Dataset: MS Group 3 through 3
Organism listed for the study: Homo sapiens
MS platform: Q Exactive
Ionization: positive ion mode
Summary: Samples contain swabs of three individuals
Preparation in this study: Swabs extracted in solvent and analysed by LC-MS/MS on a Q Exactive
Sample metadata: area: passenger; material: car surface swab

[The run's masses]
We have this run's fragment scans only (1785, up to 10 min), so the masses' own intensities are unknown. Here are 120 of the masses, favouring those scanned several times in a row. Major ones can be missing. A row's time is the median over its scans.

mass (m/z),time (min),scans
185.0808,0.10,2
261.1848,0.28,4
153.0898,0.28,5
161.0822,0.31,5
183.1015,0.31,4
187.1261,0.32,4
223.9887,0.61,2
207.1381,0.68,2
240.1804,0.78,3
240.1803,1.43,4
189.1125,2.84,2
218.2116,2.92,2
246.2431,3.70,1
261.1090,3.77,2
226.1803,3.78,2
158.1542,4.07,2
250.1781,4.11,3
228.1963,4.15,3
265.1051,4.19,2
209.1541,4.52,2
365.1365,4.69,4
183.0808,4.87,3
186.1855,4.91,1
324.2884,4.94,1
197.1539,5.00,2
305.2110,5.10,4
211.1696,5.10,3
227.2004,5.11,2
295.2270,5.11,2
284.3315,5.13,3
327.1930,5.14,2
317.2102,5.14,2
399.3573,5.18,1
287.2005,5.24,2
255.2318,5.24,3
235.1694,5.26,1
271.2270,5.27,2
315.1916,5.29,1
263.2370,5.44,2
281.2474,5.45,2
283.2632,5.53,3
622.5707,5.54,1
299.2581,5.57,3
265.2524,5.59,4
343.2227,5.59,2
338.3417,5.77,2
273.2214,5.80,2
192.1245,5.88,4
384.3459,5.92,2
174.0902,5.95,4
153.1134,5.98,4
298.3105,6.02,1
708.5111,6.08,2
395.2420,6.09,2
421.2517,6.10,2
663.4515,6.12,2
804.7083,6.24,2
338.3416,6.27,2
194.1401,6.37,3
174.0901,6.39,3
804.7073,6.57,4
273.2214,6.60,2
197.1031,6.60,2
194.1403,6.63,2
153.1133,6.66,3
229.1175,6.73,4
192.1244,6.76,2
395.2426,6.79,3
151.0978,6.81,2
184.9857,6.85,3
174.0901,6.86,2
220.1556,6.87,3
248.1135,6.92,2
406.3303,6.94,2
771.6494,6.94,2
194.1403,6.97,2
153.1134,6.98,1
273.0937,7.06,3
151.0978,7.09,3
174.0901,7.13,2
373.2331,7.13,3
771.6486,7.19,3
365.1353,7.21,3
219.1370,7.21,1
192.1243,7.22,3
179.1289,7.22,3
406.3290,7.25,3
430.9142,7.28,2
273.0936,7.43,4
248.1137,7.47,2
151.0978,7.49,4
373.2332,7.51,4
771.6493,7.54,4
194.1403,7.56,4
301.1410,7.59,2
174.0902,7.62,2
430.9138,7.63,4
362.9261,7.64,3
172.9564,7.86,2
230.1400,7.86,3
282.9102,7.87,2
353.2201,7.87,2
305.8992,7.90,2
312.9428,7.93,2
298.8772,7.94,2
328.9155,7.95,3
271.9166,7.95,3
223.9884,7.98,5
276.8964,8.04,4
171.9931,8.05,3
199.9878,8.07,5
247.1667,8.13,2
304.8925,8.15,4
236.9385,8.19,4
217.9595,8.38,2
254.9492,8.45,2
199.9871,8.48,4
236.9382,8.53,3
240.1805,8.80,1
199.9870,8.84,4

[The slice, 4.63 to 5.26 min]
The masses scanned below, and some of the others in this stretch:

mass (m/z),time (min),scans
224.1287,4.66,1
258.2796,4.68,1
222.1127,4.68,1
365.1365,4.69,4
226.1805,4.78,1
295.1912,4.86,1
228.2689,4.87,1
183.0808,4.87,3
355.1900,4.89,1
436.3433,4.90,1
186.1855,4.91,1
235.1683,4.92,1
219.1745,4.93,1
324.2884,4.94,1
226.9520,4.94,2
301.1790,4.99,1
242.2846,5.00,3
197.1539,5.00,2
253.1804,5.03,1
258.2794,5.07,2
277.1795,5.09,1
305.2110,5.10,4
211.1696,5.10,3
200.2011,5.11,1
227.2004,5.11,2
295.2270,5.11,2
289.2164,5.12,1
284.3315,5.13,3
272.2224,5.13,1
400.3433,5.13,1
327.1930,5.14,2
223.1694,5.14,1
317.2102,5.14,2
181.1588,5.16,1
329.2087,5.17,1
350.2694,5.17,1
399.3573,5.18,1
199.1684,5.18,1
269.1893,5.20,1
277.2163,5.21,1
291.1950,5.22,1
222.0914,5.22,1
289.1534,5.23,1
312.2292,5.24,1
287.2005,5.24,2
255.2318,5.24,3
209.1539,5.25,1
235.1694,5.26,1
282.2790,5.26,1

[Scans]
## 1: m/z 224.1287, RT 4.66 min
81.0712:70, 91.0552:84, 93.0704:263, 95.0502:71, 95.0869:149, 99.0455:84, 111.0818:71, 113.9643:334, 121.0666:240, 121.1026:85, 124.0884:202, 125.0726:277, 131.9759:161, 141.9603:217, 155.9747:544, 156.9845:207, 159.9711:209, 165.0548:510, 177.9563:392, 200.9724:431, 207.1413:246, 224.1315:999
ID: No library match. Formula: undetermined. Neutral losses: C3H9N to 165.0548, C5H7NO3 to 95.0869. Small ions: 121.1026 C9H13+, 111.0818 C7H11O+, 95.0869 C7H11+, 95.0502 C6H7O+, 93.0704 C7H9+, 91.0552 C7H7+, 81.0712 C6H9+.

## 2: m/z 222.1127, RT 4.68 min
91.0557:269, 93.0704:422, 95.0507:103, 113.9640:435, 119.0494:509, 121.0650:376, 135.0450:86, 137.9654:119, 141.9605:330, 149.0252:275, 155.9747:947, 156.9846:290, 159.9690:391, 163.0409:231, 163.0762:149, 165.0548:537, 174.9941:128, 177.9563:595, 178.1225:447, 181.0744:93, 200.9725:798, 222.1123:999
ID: Ion formula C12H16NO3+; adduct and structure open. A better scan would help confirm this. Much of the strong signal is not assigned to this ion.

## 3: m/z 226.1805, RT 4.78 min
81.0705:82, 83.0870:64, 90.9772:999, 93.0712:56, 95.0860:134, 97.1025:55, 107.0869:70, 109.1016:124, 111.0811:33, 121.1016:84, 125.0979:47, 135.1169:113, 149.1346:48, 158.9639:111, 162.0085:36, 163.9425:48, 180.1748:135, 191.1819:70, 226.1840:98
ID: Best ion formula, uncertain: C13H24NO2+. Much of the strong signal is not assigned to this ion.

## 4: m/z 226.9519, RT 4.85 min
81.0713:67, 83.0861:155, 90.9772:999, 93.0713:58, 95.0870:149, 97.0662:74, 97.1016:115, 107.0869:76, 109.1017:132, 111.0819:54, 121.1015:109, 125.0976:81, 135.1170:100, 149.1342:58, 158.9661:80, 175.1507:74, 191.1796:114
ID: Likely salt cluster ion.

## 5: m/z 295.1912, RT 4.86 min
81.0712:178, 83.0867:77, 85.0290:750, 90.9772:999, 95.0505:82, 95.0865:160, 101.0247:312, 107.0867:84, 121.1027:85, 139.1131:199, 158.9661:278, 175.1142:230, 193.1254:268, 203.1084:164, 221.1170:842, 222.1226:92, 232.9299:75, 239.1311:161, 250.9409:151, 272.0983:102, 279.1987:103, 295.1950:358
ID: Ion formula C17H27O4+; adduct and structure open.

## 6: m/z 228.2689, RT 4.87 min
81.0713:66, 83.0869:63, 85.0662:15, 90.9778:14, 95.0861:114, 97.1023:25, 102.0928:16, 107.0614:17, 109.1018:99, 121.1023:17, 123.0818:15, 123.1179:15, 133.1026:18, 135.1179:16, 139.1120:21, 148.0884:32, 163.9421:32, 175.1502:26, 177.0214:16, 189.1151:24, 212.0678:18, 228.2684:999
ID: Ion formula C15H34N+; adduct and structure open. A better scan would help confirm this.

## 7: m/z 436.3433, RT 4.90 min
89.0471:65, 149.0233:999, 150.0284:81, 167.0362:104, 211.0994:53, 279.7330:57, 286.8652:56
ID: Likely formula C26H42O4 ([M+NH4]+, ion C26H46NO4+).
Annotated peaks:
  149.0233 C8H5O3+
Structure candidates for C26H42O4 [M+NH4]+, most likely first:
  0.10 Dinonyl phthalate, CCCCCCCCCOC(=O)c1ccccc1C(=O)OCCCCCCCCC
  0.03 dinonan-2-yl benzene-1,3-dicarboxylate, CCCCCCCC(C)OC(=O)c1cccc(C(=O)OC(C)CCCCCCC)c1
  0.03 Di(2,6-dimethyl-4-heptyl) phthalate, CC(C)CC(CC(C)C)OC(=O)c1ccccc1C(=O)OC(CC(C)C)CC(C)C
  0.84 none of these

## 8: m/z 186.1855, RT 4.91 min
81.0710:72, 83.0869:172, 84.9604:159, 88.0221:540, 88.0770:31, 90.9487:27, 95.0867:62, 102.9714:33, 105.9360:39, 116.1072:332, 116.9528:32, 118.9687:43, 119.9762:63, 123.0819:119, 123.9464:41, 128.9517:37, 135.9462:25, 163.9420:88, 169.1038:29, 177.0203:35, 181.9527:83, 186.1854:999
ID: Best ion formula, uncertain: C11H24NO+.

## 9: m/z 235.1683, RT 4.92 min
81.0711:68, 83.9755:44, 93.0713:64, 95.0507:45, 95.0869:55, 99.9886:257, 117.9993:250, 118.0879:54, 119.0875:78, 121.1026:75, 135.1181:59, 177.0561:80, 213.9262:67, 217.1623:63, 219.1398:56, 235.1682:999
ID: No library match. Formula: undetermined. Small ions: 95.0869 C7H11+, 81.0711 C6H9+.

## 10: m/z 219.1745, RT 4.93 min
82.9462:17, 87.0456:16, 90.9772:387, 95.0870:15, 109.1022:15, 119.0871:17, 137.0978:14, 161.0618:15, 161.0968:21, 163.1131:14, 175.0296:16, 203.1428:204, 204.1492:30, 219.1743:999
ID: Best ion formula, uncertain: C15H23O+.

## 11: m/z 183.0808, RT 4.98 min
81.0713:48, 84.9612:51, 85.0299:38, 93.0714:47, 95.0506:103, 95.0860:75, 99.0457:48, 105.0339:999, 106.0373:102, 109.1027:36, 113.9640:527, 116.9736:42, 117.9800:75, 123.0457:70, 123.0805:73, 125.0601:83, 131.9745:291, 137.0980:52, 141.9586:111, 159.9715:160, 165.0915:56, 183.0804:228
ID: C13H10O, seen as [M+H]+; assigned to Benzophenone, O=C(c1ccccc1)c1ccccc1. Much of the strong signal is not assigned to this ion.

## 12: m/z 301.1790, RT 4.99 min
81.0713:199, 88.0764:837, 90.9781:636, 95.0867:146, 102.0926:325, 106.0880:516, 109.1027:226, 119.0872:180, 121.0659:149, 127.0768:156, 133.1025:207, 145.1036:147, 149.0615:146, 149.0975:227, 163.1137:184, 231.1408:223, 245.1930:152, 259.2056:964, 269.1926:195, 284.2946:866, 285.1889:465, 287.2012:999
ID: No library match. Formula: undetermined. Small ions: 149.0975 C10H13O+, 133.1025 C10H13+, 127.0768 C7H11O2+, 121.0659 C8H9O+, 102.0926 C5H12NO+, 95.0867 C7H11+, 88.0764 C4H10NO+.

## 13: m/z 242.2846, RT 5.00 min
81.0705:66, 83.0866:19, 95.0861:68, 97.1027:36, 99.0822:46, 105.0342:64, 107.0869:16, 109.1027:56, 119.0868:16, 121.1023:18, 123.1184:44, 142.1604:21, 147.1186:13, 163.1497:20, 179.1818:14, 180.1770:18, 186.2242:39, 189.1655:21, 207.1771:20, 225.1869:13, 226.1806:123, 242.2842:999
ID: Best ion formula, uncertain: C16H36N+.

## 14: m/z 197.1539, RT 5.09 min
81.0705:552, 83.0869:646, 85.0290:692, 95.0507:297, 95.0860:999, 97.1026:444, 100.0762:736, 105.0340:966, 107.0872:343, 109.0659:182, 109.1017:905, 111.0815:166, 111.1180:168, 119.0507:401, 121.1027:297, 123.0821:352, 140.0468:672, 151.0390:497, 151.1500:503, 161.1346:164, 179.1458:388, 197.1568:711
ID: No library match. Formula: undetermined. Neutral losses: CH2O2 to 151.1500. Small ions: 111.1180 C8H15+, 111.0815 C7H11O+, 109.1017 C8H13+, 109.0659 C7H9O+, 95.0860 C7H11+, 85.0290 C4H5O2+, 81.0705 C6H9+.

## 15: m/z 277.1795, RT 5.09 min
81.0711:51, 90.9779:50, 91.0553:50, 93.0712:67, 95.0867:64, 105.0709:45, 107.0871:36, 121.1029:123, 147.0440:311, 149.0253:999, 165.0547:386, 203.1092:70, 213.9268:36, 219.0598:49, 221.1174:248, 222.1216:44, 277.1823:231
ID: Likely formula C17H24O3 ([M+H]+, ion C17H25O3+).

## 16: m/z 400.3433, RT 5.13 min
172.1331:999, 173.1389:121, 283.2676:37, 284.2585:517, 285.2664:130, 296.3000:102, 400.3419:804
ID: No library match. Tentative formulas, best first: C23H46NO4+ 0.72. If right, neutral C23H45NO4, [M+H]+. Assuming C23H46NO4+: assigned product ions: 284.2585 C17H34NO2+, 172.1331 C9H18NO2+.

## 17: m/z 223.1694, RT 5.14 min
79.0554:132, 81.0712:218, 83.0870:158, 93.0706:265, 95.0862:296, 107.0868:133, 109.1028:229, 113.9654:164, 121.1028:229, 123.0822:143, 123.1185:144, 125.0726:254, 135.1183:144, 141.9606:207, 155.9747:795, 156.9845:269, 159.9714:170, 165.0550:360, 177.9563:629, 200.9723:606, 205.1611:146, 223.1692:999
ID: Best ion formula, uncertain: C14H23O2+. May be an in-source fragment. Much of the strong signal is not assigned to this ion.

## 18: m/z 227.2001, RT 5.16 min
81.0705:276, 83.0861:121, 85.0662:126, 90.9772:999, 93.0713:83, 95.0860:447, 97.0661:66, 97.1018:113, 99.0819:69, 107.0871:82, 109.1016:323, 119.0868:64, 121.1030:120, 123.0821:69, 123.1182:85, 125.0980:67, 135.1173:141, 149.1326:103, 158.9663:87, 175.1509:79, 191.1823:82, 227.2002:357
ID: Likely formula C14H26O2 ([M+H]+, ion C14H27O2+).

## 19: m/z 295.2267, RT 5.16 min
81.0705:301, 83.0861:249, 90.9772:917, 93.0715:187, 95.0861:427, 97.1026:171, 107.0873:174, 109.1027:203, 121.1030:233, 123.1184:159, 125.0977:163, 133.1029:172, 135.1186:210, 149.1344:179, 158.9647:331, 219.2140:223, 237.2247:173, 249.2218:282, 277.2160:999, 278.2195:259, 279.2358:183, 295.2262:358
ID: Ion formula C18H31O3+; adduct and structure open. A better scan would help confirm this. Much of the strong signal is not assigned to this ion.

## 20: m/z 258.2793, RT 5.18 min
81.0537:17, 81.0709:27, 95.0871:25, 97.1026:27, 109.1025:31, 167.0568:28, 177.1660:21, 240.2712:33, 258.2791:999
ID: Best ion formula, uncertain: C16H36NO+. A better scan would help confirm this.

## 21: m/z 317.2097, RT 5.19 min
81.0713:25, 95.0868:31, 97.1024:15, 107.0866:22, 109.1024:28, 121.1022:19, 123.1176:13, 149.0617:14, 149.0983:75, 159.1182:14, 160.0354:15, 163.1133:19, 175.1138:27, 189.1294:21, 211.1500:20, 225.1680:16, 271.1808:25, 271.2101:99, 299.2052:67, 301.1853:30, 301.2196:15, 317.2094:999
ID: Best ion formula, uncertain: C18H30NaO3+. Another ion of the same compound would help confirm this.

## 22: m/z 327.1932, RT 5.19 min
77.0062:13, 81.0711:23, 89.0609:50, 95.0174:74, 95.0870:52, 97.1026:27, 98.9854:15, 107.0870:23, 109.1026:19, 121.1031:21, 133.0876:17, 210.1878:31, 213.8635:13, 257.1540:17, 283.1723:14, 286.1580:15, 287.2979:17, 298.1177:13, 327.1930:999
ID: Ion formula C19H28NaO3+; adduct and structure open. Another ion of the same compound would help confirm this.

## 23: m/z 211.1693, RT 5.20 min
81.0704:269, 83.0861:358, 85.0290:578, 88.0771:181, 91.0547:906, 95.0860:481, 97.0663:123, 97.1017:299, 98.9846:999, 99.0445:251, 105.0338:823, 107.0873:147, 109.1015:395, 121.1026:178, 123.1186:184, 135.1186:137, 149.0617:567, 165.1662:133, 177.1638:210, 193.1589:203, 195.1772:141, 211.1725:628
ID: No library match. Formula: undetermined. Neutral losses: H2O to 193.1589. Small ions: 121.1026 C9H13+, 109.1015 C8H13+, 97.1017 C7H13+, 95.0860 C7H11+, 85.0290 C4H5O2+, 83.0861 C6H11+, 81.0704 C6H9+.

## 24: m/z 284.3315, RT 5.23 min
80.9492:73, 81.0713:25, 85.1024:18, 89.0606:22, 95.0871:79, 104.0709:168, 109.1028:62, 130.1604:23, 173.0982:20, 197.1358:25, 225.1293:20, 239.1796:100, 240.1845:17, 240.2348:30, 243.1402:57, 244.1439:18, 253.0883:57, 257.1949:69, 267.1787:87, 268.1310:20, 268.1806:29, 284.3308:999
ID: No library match. Formula: undetermined. Small ions: 130.1604 C8H20N+, 85.1024 C6H13+.

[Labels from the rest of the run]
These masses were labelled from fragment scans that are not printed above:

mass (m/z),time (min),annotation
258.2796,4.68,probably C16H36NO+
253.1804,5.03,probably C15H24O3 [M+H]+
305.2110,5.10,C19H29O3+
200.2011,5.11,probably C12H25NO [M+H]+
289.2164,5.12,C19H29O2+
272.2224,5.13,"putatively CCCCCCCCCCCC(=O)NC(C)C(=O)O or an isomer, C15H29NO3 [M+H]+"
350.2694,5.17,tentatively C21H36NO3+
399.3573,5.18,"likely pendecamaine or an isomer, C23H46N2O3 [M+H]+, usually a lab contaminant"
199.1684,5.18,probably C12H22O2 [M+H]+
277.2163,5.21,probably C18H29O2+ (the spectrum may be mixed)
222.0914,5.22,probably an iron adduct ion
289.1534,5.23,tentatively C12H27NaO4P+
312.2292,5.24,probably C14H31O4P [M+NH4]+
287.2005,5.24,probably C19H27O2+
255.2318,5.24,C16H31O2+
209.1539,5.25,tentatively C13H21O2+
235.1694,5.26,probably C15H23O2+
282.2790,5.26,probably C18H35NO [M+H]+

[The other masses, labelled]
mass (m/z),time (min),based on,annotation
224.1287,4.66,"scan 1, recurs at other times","not assigned (perhaps background, or a peak's tail)"
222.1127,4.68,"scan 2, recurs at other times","probably C12H16NO3+ (the spectrum may be mixed) (perhaps background, or a peak's tail)"
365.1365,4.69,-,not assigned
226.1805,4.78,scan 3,tentatively C13H24NO2+ (the spectrum may be mixed)
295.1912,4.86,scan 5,probably C17H27O4+
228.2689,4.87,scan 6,probably C15H34N+
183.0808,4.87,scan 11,"likely Benzophenone, C13H10O [M+H]+ (the spectrum may be mixed), usually a lab contaminant"
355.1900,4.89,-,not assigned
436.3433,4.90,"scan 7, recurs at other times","probably C26H42O4 [M+NH4]+ (perhaps background, or a peak's tail)"
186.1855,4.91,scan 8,tentatively C11H24NO+
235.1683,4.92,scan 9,not assigned
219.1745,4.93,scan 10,tentatively C15H23O+
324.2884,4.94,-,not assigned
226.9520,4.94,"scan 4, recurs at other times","probably a salt cluster ion (perhaps background, or a peak's tail)"
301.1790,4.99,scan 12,not assigned
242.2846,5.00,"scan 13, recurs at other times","tentatively C16H36N+ (perhaps background, or a peak's tail)"
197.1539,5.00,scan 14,not assigned
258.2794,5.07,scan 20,tentatively C16H36NO+
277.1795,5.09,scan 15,probably C17H24O3 [M+H]+
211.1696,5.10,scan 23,not assigned
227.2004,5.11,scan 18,probably C14H26O2 [M+H]+
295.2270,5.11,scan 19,probably C18H31O3+ (the spectrum may be mixed)
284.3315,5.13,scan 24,not assigned
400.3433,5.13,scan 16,not assigned
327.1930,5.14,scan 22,probably C19H28NaO3+
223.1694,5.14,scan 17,tentatively C14H23O2+ (the spectrum may be mixed)
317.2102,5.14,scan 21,tentatively C18H30NaO3+
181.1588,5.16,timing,probably [M+H-H2O]+ of the molecule that gives 199.1684 (C12H22O2)
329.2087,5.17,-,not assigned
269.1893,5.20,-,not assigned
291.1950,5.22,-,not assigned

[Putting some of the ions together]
- At 5.18 min, 2 masses probably come from one molecule, C12H22O2: 199.1684 [M+H]+ and 181.1588 [M+H-H2O]+.